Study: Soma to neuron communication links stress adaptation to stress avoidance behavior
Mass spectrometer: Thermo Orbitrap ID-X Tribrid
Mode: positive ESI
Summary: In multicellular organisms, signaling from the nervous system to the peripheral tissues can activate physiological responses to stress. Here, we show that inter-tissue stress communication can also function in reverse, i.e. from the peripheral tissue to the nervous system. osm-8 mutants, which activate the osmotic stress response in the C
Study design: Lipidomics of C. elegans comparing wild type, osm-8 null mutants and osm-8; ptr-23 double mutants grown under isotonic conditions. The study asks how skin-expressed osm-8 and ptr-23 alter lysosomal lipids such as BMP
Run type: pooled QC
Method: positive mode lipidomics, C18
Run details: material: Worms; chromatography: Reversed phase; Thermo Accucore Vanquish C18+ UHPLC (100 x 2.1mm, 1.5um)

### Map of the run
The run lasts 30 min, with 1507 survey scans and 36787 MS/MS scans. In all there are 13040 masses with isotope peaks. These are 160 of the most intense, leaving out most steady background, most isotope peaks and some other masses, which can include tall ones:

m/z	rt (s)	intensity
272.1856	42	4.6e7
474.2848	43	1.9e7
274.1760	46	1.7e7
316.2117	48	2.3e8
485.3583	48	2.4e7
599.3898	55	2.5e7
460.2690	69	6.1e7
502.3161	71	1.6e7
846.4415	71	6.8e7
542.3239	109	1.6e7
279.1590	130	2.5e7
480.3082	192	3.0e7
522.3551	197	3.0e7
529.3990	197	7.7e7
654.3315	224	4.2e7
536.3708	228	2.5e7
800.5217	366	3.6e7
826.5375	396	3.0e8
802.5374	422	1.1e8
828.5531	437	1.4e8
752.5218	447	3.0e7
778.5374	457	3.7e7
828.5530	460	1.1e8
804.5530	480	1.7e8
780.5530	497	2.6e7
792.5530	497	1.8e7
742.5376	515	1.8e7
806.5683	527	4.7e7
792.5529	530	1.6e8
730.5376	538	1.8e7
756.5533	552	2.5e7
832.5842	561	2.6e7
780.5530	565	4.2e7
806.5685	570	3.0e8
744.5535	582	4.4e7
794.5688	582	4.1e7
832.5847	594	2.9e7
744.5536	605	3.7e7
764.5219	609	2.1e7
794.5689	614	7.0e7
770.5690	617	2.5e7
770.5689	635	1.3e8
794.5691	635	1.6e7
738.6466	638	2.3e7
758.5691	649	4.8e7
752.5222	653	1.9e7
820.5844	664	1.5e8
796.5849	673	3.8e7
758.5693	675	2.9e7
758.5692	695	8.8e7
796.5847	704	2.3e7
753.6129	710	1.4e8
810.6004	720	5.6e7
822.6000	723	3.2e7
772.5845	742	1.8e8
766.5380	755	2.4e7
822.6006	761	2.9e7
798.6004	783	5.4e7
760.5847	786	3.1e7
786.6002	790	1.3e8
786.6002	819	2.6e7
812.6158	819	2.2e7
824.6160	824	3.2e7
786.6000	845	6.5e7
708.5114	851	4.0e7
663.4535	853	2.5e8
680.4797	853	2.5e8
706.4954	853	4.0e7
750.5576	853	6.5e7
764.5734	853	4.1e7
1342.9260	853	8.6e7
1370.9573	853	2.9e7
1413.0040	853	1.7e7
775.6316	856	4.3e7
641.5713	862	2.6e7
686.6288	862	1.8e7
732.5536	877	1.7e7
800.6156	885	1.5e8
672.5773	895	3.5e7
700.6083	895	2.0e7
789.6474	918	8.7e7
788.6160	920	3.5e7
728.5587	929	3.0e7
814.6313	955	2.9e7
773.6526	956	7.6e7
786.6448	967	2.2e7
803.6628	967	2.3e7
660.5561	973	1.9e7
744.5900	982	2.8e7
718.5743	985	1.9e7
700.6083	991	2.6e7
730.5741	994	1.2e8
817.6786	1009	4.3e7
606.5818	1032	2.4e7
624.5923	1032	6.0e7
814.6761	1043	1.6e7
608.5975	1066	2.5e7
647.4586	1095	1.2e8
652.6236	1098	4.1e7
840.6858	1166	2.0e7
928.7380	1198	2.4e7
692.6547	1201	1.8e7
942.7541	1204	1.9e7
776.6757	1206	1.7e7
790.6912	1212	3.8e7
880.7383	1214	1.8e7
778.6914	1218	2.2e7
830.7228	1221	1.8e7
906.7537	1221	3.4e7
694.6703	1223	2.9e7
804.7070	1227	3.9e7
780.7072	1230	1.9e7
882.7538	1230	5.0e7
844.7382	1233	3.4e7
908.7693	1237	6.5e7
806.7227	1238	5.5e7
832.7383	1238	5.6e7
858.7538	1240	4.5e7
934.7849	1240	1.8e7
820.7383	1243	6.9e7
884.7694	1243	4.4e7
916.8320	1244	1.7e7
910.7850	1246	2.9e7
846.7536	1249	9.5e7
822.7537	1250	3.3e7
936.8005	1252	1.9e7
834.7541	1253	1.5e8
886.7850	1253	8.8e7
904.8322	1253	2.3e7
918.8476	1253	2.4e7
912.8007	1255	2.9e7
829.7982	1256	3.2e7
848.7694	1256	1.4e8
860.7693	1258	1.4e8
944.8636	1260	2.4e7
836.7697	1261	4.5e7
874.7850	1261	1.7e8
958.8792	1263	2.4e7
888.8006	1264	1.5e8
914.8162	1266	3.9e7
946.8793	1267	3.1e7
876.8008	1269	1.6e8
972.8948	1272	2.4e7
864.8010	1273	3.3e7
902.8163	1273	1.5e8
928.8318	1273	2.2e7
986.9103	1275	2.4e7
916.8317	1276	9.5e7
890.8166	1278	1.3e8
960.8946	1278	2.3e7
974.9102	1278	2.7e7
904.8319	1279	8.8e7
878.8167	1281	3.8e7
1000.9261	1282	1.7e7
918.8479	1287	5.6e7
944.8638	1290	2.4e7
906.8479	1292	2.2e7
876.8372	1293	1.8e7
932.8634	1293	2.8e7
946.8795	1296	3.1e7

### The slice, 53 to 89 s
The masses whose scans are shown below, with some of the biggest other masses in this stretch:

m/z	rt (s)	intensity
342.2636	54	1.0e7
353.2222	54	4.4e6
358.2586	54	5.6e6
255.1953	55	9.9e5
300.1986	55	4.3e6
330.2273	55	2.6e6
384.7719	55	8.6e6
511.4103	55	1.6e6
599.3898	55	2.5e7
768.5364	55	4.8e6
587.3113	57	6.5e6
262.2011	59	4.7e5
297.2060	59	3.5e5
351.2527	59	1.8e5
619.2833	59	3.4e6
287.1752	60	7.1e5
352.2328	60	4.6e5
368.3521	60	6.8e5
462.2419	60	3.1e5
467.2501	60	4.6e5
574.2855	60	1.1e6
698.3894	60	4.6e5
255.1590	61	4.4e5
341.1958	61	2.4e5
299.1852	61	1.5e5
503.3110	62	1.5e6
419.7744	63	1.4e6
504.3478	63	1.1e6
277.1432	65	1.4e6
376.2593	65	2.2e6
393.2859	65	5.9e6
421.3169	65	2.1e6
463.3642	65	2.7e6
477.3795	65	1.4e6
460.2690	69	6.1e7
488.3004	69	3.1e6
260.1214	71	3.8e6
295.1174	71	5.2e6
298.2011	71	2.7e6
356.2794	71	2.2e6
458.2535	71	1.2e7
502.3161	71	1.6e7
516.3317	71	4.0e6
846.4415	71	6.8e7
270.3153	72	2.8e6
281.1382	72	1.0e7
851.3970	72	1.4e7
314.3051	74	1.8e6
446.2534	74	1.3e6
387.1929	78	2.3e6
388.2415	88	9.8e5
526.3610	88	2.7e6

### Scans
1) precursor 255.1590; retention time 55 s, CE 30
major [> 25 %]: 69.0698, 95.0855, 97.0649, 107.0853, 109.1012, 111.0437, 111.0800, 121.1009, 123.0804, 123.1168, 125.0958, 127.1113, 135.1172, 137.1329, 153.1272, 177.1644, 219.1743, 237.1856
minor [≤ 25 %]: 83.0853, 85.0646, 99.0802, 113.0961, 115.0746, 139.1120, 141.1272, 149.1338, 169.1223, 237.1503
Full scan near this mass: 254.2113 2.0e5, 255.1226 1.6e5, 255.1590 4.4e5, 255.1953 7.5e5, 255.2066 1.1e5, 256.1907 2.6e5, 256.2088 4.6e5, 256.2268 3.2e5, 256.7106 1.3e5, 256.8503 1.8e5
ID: Likely formula C14H22O4 ([M+H]+, ion C14H23O4+). The spectrum may be mixed.
Assigned peaks: 177.1644 C13H21+ (CH2O4 lost); 169.1223 C10H17O2+ (C4H6O2 lost); 153.1272 C10H17O+ (C4H6O3 lost); 141.1272 C9H17O+ (C5H6O3 lost); 139.1120 C9H15O+ (C5H8O3 lost); 137.1329 C10H17+ (C4H6O4 lost); 135.1172 C10H15+ (C4H8O4 lost); 127.1113 C8H15O+ (C6H8O3 lost); 125.0958 C8H13O+ (C6H10O3 lost); 123.1168 C9H15+ (C5H8O4 lost); 123.0804 C8H11O+ (C6H12O3 lost); 121.1009 C9H13+ (C5H10O4 lost); 115.0746 C6H11O2+ (C8H12O2 lost); 113.0961 C7H13O+ (C7H10O3 lost); 111.0800 C7H11O+ (C7H12O3 lost); 111.0437 C6H7O2+ (C8H16O2 lost); 109.1012 C8H13+ (C6H10O4 lost); 107.0853 C8H11+ (C6H12O4 lost); 99.0802 C6H11O+ (C8H12O3 lost); 97.0649 C6H9O+ (C8H14O3 lost); 95.0855 C7H11+ (C7H12O4 lost); 85.0646 C5H9O+ (C9H14O3 lost); 83.0853 C6H11+ (C8H12O4 lost); 69.0698 C5H9+ (C9H14O4 lost)

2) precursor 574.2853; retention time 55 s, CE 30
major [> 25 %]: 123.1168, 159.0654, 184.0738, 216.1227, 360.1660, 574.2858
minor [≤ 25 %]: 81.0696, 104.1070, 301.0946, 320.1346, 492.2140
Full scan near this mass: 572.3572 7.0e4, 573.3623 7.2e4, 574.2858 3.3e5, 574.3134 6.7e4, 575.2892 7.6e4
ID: Small ions: 123.1168 C9H15+, 104.1070 C5H14NO+, 81.0696 C6H9+. Possible markers: 104.1070 (choline). No confident formula. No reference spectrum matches.

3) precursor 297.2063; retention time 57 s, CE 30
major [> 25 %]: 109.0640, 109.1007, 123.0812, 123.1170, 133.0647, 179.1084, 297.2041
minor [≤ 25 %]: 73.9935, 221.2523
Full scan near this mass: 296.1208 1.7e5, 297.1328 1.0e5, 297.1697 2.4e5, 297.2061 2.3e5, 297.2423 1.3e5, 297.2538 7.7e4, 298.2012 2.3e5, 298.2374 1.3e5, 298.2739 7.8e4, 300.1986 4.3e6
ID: Tentative composition C17H29O4+. A better scan would help confirm this. The spectrum may be mixed.
Assigned peaks: 297.2041 C17H29O4+ precursor; 133.0647 C9H9O+; 123.1170 C9H15+ (C8H14O4 lost); 123.0812 C8H11O+ (C9H18O3 lost); 109.1007 C8H13+ (C9H16O4 lost); 109.0640 C7H9O+ (C10H20O3 lost)

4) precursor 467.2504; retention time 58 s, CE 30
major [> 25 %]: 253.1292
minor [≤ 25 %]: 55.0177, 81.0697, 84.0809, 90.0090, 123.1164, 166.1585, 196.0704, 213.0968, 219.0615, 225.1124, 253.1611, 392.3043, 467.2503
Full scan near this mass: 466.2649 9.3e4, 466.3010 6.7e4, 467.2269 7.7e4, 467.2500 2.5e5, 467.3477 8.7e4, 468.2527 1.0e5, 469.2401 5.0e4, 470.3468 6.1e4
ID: Small ions: 166.1585 C11H20N+, 123.1164 C9H15+, 84.0809 C5H10N+, 81.0697 C6H9+. No confident formula. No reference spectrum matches.

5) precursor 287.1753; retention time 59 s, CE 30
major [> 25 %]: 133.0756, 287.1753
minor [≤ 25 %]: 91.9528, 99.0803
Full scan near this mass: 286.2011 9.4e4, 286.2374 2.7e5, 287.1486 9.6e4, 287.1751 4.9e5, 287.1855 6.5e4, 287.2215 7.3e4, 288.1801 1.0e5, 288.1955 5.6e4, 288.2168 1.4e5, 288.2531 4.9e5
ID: Tentative composition C17H23N2O2+.
Structure candidates for C17H22N2O2 [M+H]+, most likely first: 0.16 Cc1nc2ccccc2n1CC1COC2(CCCCC2)O1 (in silico); 0.84 other
Assigned peaks: 287.1753 C17H23N2O2+ precursor; 133.0756 C8H9N2+ (C9H14O2 lost); 99.0803 C6H11O+ (C11H12N2O lost)

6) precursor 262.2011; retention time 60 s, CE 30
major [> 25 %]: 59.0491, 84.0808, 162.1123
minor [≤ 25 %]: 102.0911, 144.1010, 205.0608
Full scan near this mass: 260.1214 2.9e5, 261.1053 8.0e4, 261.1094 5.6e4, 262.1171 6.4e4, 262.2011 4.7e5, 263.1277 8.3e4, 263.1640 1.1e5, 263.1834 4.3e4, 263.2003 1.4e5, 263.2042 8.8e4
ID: Tentative composition C13H28NO4+.
Assigned peaks: 162.1123 C7H16NO3+ (C6H12O lost); 144.1010 C7H14NO2+ (C6H14O2 lost); 102.0911 C5H12NO+ (C8H16O3 lost); 84.0808 C5H10N+ (C8H18O4 lost); 59.0491 C3H7O+

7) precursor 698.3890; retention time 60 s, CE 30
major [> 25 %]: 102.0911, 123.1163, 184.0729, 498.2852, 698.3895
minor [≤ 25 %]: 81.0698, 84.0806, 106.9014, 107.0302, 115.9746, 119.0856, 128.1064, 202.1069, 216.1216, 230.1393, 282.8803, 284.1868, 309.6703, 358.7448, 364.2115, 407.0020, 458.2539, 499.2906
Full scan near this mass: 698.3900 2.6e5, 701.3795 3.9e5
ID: Small ions: 128.1064 C7H14NO+, 123.1163 C9H15+, 119.0856 C9H11+, 102.0911 C5H12NO+, 84.0806 C5H10N+, 81.0698 C6H9+. No confident formula. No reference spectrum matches.

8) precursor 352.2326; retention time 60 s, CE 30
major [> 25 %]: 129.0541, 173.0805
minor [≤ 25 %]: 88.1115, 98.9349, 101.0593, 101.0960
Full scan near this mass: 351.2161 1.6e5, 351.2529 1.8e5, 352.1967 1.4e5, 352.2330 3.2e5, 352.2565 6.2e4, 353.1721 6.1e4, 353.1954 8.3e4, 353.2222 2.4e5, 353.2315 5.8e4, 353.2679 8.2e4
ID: Likely formula C16H30O7 ([M+NH4]+, ion C16H34NO7+).
Structure candidates for C16H30O7 [M+NH4]+, most likely first: 0.18 CCCCOCCOCCOCCOC(=O)CCCC(=O)OC (in silico); 0.82 other
Assigned peaks: 173.0805 C8H13O4+; 129.0541 C6H9O3+; 101.0960 C6H13O+; 101.0593 C5H9O2+

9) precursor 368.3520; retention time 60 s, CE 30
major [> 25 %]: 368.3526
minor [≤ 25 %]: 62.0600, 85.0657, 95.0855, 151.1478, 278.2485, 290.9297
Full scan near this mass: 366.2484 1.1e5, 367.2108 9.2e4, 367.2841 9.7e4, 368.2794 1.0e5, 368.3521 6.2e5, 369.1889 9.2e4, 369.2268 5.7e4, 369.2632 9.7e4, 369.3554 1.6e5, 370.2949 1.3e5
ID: Level 3: NAE 21:1 | C23H45NO2 | [M+H]+.
Assigned peaks: 368.3526 C23H46NO2+ precursor; 151.1478 C11H19+; 95.0855 C7H11+; 62.0600 C2H8NO+

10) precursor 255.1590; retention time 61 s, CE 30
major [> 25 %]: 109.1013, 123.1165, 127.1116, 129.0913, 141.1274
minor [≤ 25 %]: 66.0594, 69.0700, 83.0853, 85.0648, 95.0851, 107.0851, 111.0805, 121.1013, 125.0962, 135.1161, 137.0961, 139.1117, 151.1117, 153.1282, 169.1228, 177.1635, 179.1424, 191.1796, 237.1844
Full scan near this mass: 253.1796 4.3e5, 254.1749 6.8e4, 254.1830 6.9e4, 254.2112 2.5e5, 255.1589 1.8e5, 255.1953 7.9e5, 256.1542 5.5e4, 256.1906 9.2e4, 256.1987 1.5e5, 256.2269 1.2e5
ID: Likely formula C14H22O4 ([M+H]+, ion C14H23O4+). The spectrum may be mixed.
Assigned peaks: 179.1424 C12H19O+ (C2H4O3 lost); 177.1635 C13H21+ (CH2O4 lost); 169.1228 C10H17O2+ (C4H6O2 lost); 151.1117 C10H15O+ (C4H8O3 lost); 141.1274 C9H17O+ (C5H6O3 lost); 139.1117 C9H15O+ (C5H8O3 lost); 137.0961 C9H13O+ (C5H10O3 lost); 135.1161 C10H15+ (C4H8O4 lost); 129.0913 C7H13O2+ (C7H10O2 lost); 127.1116 C8H15O+ (C6H8O3 lost); 125.0962 C8H13O+ (C6H10O3 lost); 123.1165 C9H15+ (C5H8O4 lost); 121.1013 C9H13+ (C5H10O4 lost); 111.0805 C7H11O+ (C7H12O3 lost); 109.1013 C8H13+ (C6H10O4 lost); 107.0851 C8H11+ (C6H12O4 lost); 95.0851 C7H11+ (C7H12O4 lost); 85.0648 C5H9O+ (C9H14O3 lost); 83.0853 C6H11+ (C8H12O4 lost); 69.0700 C5H9+ (C9H14O4 lost)

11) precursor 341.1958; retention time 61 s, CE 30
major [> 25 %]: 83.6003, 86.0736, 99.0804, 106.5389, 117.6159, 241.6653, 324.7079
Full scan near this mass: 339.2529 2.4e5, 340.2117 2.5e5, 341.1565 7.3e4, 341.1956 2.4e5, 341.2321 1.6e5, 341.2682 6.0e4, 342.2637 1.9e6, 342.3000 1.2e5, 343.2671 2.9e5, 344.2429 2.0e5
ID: Tentative composition C18H29O6+. A better scan would help confirm this. Much of the strong signal is not assigned to this ion. The spectrum may be mixed.

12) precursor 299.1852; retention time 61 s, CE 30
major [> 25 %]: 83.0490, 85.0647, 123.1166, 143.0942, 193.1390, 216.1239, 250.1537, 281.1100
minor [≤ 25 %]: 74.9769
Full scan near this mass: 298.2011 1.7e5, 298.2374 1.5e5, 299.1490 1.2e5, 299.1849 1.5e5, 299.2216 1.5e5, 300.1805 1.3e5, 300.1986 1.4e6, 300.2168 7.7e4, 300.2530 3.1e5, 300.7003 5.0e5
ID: Tentative composition C16H27O5+. This ion alone may not settle the call. Much of the strong signal is not assigned to this ion. The spectrum may be mixed.

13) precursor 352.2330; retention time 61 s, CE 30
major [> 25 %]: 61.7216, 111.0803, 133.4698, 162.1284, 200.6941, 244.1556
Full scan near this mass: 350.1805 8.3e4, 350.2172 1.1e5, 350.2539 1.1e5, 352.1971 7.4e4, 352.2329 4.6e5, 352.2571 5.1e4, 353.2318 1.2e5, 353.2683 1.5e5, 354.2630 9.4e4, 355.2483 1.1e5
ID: The ion is C16H34NO7+. A better scan would help confirm this. Much of the strong signal is not assigned to this ion.

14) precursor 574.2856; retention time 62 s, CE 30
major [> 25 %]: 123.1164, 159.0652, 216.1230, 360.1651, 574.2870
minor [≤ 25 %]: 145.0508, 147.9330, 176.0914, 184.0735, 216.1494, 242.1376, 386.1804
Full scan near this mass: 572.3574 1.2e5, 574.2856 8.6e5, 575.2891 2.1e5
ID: Tentative composition C27H44NO12+.
Assigned peaks: 574.2870 C27H44NO12+ precursor; 386.1804 C18H28NO8+ (C9H16O4 lost); 360.1651 C16H26NO8+; 242.1376 C12H20NO4+; 216.1230 C10H18NO4+; 176.0914 C7H14NO4+; 159.0652 C7H11O4+; 123.1164 C9H15+

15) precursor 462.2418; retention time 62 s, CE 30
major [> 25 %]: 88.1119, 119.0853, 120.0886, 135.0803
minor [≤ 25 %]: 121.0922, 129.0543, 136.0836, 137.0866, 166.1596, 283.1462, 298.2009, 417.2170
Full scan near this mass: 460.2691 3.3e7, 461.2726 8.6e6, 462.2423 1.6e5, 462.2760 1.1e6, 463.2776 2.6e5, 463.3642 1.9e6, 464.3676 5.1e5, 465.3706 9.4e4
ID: Small ions: 135.0803 C9H11O+, 129.0543 C6H9O3+, 119.0853 C9H11+, 88.1119 C5H14N+. No confident formula. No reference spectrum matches. The spectrum may be mixed.

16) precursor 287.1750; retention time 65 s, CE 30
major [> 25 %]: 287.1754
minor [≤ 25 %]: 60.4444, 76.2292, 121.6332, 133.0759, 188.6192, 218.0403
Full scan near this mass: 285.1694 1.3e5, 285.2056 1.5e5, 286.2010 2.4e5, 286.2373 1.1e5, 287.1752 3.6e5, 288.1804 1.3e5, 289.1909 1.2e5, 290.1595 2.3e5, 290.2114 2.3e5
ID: Tentative composition C17H23N2O2+. A better scan would help confirm this.

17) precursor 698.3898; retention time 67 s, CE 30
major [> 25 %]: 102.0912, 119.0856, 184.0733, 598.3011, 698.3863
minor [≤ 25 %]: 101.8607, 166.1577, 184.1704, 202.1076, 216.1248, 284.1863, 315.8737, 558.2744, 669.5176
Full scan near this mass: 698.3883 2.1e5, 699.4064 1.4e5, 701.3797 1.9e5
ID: Small ions: 119.0856 C9H11+, 102.0912 C5H12NO+. No confident formula. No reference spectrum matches.

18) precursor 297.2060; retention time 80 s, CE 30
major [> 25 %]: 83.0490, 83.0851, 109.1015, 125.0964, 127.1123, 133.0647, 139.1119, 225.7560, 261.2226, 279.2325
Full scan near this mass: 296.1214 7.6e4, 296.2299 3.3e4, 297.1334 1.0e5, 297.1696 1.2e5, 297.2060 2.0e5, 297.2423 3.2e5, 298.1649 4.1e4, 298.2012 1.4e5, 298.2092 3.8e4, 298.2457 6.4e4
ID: Tentative composition C17H29O4+. A better scan would help confirm this. The spectrum may be mixed.
Structure candidates for C17H28O4 [M+H]+, most likely first: 0.11 10-Deoxymethynolide, CCC1OC(=O)C(C)C(O)C(C)CC(C)C(=O)C=CC1C; 0.89 other
Assigned peaks: 139.1119 C9H15O+ (C8H14O3 lost); 133.0647 C9H9O+; 127.1123 C8H15O+ (C9H14O3 lost); 125.0964 C8H13O+ (C9H16O3 lost); 109.1015 C8H13+ (C9H16O4 lost); 83.0851 C6H11+; 83.0490 C5H7O+

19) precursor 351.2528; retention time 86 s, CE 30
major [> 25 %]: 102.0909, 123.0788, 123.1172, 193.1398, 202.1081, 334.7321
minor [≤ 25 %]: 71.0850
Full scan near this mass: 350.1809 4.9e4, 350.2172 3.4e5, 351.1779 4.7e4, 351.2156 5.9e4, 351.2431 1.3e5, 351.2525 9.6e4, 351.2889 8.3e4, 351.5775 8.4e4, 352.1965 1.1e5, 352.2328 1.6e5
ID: Small ions: 102.0909 C5H12NO+, 71.0850 C5H11+. No confident formula. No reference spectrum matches. The spectrum may be mixed.

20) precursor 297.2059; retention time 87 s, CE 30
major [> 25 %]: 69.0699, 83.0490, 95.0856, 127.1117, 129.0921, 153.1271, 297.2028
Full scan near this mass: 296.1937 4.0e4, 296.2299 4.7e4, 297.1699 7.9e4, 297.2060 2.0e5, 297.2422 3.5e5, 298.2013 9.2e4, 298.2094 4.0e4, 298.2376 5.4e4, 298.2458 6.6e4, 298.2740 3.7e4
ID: Tentative composition C17H29O4+. The spectrum may be mixed.
Structure candidates for C17H28O4 [M+H]+, most likely first: 0.16 10-Deoxymethynolide, CCC1OC(=O)C(C)C(O)C(C)CC(C)C(=O)C=CC1C; 0.84 other
Assigned peaks: 297.2028 C17H29O4+ precursor; 153.1271 C10H17O+ (C7H12O3 lost); 127.1117 C8H15O+ (C9H14O3 lost); 95.0856 C7H11+; 83.0490 C5H7O+; 69.0699 C5H9+

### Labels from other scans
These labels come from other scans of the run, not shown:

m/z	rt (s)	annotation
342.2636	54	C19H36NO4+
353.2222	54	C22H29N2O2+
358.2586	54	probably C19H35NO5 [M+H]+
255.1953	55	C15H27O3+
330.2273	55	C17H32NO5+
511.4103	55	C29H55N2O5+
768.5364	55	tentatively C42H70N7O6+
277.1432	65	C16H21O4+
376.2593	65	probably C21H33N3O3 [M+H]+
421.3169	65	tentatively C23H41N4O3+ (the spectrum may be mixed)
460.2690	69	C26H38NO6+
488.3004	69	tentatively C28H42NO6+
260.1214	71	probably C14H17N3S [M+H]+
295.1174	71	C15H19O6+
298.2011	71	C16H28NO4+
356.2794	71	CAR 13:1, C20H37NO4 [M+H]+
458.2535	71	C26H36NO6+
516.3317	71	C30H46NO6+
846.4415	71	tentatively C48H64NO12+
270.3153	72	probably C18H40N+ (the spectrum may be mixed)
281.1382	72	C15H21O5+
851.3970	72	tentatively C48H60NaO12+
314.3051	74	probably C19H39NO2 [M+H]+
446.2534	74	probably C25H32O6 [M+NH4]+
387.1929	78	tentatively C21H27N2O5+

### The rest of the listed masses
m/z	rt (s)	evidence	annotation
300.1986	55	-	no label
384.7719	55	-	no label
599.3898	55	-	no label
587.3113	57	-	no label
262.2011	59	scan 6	tentatively C13H28NO4+
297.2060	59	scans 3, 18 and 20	tentatively C17H29O4+ (the spectrum may be mixed)
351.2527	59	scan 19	no label
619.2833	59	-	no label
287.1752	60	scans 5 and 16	tentatively C17H23N2O2+
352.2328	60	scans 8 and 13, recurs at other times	probably C16H30O7 [M+NH4]+ (perhaps background, or a peak's tail)
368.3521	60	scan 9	NAE 21:1, C23H45NO2 [M+H]+
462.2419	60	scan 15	no label
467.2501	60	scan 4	no label
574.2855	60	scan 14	tentatively C27H44NO12+
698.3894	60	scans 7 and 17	no label
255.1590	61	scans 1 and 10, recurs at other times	probably C14H22O4 [M+H]+ (the spectrum may be mixed) (perhaps background, or a peak's tail)
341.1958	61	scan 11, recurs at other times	tentatively C18H29O6+ (the spectrum may be mixed) (perhaps background, or a peak's tail)
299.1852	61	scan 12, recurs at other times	tentatively C16H27O5+ (the spectrum may be mixed) (perhaps background, or a peak's tail)
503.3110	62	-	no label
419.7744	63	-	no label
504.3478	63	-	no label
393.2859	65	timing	probably [M+NH4]+ of the molecule that gives 376.2593 (C21H33N3O3)
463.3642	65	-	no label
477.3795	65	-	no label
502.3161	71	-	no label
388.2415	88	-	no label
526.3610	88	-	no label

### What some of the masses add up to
- At 65 s, 2 masses probably come from one molecule, C21H33N3O3: 376.2593 [M+H]+ and 393.2859 [M+NH4]+.